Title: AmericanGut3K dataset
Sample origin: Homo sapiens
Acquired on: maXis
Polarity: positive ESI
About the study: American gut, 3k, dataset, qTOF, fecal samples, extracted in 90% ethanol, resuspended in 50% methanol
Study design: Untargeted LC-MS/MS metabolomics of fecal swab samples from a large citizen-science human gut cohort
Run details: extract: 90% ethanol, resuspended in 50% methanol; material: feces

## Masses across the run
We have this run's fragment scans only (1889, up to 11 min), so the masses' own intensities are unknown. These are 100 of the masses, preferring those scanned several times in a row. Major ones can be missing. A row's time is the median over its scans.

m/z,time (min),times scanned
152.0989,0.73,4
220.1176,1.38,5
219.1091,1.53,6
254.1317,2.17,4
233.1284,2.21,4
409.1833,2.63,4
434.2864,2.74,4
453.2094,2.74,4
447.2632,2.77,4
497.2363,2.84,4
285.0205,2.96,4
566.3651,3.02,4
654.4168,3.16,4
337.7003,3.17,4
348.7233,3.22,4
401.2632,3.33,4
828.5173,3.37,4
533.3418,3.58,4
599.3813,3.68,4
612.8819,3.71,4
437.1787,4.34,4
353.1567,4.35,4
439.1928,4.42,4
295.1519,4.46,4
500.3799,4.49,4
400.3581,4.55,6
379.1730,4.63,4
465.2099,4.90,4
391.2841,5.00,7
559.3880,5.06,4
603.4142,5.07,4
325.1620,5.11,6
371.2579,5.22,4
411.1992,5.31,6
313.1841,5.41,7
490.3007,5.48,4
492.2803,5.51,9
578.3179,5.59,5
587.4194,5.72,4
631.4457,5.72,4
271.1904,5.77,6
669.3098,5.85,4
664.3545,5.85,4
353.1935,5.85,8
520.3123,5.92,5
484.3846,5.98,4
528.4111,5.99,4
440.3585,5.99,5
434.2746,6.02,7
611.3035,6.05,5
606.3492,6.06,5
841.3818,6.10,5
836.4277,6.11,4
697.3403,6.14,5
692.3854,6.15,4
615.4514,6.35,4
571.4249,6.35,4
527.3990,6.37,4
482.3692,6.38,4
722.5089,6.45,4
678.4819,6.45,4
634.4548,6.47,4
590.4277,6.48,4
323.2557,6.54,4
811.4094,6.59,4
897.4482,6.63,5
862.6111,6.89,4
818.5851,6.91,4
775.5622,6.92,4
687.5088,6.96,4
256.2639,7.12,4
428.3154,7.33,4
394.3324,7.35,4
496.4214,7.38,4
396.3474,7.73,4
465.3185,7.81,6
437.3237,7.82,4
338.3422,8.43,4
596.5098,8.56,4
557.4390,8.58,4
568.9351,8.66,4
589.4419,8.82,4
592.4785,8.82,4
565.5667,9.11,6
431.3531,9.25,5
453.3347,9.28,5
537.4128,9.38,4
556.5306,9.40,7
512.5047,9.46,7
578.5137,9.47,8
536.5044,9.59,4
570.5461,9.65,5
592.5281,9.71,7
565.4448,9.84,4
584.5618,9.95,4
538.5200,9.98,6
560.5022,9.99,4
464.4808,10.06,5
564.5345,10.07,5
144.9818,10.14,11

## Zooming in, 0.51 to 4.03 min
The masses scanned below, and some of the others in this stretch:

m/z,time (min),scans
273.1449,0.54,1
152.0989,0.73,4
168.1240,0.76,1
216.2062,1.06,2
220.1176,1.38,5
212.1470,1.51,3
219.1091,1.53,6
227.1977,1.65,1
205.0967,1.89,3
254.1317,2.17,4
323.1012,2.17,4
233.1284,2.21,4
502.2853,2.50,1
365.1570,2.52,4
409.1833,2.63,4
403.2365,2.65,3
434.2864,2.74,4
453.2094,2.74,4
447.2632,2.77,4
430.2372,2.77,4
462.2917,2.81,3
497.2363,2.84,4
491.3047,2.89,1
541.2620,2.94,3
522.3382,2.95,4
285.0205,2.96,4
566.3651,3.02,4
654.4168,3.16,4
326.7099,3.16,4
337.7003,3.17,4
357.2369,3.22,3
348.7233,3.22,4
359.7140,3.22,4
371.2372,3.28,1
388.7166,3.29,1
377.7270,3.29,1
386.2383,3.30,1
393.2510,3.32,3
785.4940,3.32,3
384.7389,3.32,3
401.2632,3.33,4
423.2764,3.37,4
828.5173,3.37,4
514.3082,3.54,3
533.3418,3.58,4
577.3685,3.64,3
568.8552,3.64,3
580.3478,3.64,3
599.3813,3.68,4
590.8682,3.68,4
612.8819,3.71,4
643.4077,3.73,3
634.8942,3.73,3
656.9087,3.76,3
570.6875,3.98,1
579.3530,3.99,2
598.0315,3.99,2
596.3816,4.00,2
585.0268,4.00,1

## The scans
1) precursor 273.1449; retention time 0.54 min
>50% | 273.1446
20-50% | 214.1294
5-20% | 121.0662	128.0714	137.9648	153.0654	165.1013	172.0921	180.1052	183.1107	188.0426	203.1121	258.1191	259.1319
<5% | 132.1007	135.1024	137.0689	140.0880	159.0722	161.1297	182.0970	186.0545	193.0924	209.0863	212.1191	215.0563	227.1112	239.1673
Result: Ranked ion formulas (unconfirmed): C12H21N2O5+, score 0.08. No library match.

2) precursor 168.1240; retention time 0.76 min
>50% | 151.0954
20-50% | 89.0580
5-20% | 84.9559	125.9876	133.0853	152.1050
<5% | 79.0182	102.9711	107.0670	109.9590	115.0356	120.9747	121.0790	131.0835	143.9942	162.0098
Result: Tentatively Triethylene glycol, OCCOCCOCCO (C6H14O4, [M+NH4]+). A better scan would help confirm this. Estimated probability 0.62.
Possible structures for C6H14O4 [M+NH4]+ (probability): Triethylene glycol, OCCOCCOCCO, p=0.62; not listed, p=0.38
Peak formulas, by exact mass: 133.0853 C6H13O3+; 151.0954 C6H15O4+

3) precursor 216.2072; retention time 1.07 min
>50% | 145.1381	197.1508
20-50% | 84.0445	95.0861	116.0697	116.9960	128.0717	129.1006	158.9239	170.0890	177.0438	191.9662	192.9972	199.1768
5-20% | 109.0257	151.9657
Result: No formula scored well. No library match.

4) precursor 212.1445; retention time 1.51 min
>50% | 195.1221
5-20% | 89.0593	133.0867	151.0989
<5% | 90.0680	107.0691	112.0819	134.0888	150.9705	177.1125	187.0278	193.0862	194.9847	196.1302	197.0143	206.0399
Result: No formula scored well. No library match.

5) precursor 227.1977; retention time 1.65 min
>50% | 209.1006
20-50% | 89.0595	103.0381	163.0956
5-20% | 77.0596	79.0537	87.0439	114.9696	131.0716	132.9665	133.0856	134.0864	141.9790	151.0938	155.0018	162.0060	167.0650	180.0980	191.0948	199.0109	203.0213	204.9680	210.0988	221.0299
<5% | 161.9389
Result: Fragments with one fitting formula: 77.0596 C3H9O2+. No formula scored well. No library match.

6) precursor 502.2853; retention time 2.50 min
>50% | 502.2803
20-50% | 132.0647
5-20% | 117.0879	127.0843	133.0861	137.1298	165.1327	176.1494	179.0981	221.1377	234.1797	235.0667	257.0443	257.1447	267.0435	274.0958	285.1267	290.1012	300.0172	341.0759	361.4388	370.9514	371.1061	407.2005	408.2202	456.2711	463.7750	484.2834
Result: Fragments with one fitting formula: 133.0861 C6H13O3+, 132.0647 C5H10NO3+. No formula scored well. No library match.

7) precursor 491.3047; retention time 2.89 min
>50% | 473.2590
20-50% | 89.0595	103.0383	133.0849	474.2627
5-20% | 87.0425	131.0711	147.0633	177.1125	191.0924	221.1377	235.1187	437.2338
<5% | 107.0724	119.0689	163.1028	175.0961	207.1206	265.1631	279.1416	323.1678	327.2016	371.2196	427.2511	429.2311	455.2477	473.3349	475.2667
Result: Fragments with one fitting formula: 103.0383 C4H7O3+, 89.0595 C4H9O2+. No formula scored well. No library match.

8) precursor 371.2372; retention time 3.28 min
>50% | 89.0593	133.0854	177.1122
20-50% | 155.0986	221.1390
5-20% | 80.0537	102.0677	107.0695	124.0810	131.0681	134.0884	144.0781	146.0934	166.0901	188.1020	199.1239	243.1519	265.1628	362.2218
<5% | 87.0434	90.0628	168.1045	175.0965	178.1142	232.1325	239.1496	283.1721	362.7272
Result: Fragments with one fitting formula: 107.0695 C4H11O3+, 89.0593 C4H9O2+. No formula scored well. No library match.

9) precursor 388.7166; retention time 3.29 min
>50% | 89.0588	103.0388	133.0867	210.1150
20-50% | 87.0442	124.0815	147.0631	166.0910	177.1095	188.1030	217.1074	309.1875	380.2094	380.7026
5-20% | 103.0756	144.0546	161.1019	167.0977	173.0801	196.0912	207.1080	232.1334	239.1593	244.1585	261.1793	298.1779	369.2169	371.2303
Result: Fragments with one fitting formula: 144.0546 C8H6N3+, 133.0867 C6H13O3+, 103.0756 C5H11O2+, 103.0388 C4H7O3+, 89.0588 C4H9O2+, 87.0442 C4H7O2+. No formula scored well. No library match.

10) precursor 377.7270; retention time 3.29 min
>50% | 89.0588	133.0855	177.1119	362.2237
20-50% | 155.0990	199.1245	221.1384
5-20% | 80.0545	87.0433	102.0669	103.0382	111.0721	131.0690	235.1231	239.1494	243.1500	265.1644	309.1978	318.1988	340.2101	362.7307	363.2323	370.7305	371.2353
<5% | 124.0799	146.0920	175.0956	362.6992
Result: Fragments with one fitting formula: 103.0382 C4H7O3+, 89.0588 C4H9O2+, 87.0433 C4H7O2+. No formula scored well. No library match.

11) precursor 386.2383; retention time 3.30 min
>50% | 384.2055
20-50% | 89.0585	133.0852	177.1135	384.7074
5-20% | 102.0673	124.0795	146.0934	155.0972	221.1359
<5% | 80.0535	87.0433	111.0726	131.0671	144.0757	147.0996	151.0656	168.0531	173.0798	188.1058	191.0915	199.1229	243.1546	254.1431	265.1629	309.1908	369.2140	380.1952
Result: Best ion formula, uncertain: C16H36NO9+. This spectrum alone may not be enough to confirm it. Much of the strong signal is not assigned to this ion.

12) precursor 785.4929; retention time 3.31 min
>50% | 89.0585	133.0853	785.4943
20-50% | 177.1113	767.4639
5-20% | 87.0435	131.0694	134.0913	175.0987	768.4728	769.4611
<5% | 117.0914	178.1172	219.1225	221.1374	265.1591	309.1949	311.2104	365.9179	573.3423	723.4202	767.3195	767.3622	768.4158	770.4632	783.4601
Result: [M+NH4]+ of C34H70O18, probably HO-PEG17-OH, OCCOCCOCCOCCOCCOCCOCCOCCOCCOCCOCCOCCOCCOCCOCCOCCOCCO. What was isolated is the M+1 isotope of that ion. Estimated probability 0.86.

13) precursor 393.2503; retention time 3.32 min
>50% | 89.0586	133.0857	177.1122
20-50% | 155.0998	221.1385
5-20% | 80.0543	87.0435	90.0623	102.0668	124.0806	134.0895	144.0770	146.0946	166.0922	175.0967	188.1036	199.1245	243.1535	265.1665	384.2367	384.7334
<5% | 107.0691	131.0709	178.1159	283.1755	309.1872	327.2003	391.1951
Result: Fragments with one fitting formula: 89.0586 C4H9O2+, 87.0435 C4H7O2+. No formula scored well. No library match.

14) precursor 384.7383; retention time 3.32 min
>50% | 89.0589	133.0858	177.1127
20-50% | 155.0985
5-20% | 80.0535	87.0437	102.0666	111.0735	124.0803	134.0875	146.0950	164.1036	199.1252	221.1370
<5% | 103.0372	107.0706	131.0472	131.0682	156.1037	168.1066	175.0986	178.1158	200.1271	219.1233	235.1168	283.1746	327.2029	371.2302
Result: Fragments with one fitting formula: 89.0589 C4H9O2+, 87.0437 C4H7O2+. No formula scored well. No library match.

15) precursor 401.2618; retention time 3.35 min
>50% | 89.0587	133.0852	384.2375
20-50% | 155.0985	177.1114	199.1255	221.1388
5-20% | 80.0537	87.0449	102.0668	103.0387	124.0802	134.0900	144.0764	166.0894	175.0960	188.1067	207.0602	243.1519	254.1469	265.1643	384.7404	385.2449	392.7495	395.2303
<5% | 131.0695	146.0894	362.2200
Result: Fragments with one fitting formula: 103.0387 C4H7O3+, 89.0587 C4H9O2+, 87.0449 C4H7O2+. No formula scored well. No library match.

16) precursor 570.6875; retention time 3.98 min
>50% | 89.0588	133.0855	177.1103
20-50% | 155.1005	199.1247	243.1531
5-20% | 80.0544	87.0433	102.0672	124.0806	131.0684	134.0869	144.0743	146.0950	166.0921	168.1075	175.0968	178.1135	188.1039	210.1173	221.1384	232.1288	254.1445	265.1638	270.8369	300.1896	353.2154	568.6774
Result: Fragments with one fitting formula: 89.0588 C4H9O2+, 87.0433 C4H7O2+. No formula scored well. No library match.

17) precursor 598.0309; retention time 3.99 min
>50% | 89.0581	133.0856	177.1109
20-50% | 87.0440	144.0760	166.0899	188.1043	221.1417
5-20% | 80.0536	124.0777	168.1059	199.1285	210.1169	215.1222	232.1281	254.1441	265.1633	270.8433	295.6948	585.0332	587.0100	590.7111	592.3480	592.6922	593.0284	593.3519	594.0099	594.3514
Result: Fragments with one fitting formula: 144.0760 C5H10N3O2+, 87.0440 C4H7O2+. No formula scored well. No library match.

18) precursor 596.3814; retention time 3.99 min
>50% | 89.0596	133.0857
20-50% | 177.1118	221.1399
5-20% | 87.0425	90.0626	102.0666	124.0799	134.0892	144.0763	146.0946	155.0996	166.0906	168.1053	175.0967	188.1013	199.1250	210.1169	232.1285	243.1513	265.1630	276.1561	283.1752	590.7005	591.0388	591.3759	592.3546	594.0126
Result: Best ion formula, uncertain: C32H54NO9+. This ion alone may not settle the call. Estimated probability 0.50.
Peak formulas, by exact mass: 175.0967 C8H15O4+; 265.1630 C12H25O6+; 283.1752 C12H27O7+

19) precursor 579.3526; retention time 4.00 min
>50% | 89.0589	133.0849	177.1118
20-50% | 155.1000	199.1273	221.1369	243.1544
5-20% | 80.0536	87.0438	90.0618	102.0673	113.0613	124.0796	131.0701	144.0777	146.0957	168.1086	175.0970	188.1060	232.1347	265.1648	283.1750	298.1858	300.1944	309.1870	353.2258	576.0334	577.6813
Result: Best ion formula, uncertain: C32H51O9+. A better scan would help confirm this. Estimated probability 0.82.
Peak formulas, by exact mass: 87.0438 C4H7O2+; 131.0701 C6H11O3+; 175.0970 C8H15O4+; 265.1648 C12H25O6+; 283.1750 C12H27O7+

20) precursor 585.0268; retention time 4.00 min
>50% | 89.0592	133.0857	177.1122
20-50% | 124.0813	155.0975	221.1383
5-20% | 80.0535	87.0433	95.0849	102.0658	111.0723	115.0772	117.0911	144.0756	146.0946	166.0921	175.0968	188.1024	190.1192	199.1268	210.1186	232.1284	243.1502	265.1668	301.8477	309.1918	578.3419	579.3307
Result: Fragments with one fitting formula: 144.0756 C5H10N3O2+, 117.0911 C6H13O2+, 95.0849 C7H11+, 89.0592 C4H9O2+, 87.0433 C4H7O2+. No formula scored well. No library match.

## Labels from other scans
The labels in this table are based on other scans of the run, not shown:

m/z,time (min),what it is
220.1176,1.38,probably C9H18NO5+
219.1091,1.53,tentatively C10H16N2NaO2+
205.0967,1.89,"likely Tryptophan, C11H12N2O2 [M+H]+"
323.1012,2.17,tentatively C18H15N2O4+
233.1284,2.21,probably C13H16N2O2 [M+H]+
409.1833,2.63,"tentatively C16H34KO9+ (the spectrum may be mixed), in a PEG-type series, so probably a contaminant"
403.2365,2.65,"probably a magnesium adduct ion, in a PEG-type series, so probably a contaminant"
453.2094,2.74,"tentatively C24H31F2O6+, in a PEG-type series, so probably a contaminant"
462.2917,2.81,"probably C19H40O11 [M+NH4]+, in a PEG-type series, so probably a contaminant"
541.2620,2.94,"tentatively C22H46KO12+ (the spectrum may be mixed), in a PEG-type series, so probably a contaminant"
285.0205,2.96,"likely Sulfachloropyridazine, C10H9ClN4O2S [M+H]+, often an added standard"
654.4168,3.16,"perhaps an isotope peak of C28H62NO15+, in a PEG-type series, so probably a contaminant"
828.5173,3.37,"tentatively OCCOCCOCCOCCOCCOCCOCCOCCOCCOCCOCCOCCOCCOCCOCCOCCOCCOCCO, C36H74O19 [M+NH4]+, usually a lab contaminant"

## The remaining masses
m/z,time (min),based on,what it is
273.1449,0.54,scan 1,unknown
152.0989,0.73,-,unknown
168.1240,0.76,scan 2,"tentatively Triethylene glycol, C6H14O4 [M+NH4]+, usually a lab contaminant"
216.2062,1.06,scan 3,unknown
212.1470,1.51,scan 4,unknown
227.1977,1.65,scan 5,unknown
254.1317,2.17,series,"probably a PEG-type polymer or detergent, in a series 44.026 Da apart in neutral mass"
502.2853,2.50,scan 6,unknown
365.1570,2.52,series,"probably a PEG-type polymer or detergent, in a series 44.026 Da apart in neutral mass"
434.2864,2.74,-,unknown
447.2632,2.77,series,"probably a PEG-type polymer or detergent, in a series 44.026 Da apart in neutral mass"
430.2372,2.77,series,"probably a PEG-type polymer or detergent, in a series 44.026 Da apart in neutral mass"
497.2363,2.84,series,"probably a PEG-type polymer or detergent, in a series 44.026 Da apart in neutral mass"
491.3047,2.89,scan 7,unknown
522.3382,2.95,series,"probably a PEG-type polymer or detergent, in a series 44.026 Da apart in neutral mass"
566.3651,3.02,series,"probably a PEG-type polymer or detergent, in a series 44.026 Da apart in neutral mass"
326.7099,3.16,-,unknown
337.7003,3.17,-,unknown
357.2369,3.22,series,"probably a PEG-type polymer or detergent, in a series 44.026 Da apart in neutral mass"
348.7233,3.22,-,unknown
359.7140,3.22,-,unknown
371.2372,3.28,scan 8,unknown
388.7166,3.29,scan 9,unknown
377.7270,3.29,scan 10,unknown
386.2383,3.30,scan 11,"tentatively C16H36NO9+ (the spectrum may be mixed), in a PEG-type series, so probably a contaminant"
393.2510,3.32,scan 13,unknown
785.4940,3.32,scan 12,perhaps an isotope peak of C34H74NO18+
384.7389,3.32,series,"probably a PEG-type polymer or detergent, in a series 44.026 Da apart in neutral mass"
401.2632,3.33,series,"probably a PEG-type polymer or detergent, in a series 44.026 Da apart in neutral mass"
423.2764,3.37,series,"probably a PEG-type polymer or detergent, in a series 44.026 Da apart in neutral mass"
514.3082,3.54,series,"probably a PEG-type polymer or detergent, in a series 44.026 Da apart in neutral mass"
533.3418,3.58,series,"probably a PEG-type polymer or detergent, in a series 44.026 Da apart in neutral mass"
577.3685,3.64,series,"probably a PEG-type polymer or detergent, in a series 44.026 Da apart in neutral mass"
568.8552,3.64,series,"probably a PEG-type polymer or detergent, in a series 44.026 Da apart in neutral mass"
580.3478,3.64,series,"probably a PEG-type polymer or detergent, in a series 44.026 Da apart in neutral mass"
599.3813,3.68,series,"probably a PEG-type polymer or detergent, in a series 44.026 Da apart in neutral mass"
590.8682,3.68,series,"probably a PEG-type polymer or detergent, in a series 44.026 Da apart in neutral mass"
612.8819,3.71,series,"probably a PEG-type polymer or detergent, in a series 44.026 Da apart in neutral mass"
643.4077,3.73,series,"probably a PEG-type polymer or detergent, in a series 44.026 Da apart in neutral mass"
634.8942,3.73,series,"probably a PEG-type polymer or detergent, in a series 44.026 Da apart in neutral mass"
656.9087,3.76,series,"probably a PEG-type polymer or detergent, in a series 44.026 Da apart in neutral mass"
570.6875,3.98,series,"probably a PEG-type polymer or detergent, in a series 44.026 Da apart in neutral mass"
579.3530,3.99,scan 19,tentatively C32H51O9+
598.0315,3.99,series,"probably a PEG-type polymer or detergent, in a series 44.026 Da apart in neutral mass"
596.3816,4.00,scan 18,tentatively C32H54NO9+
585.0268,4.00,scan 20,unknown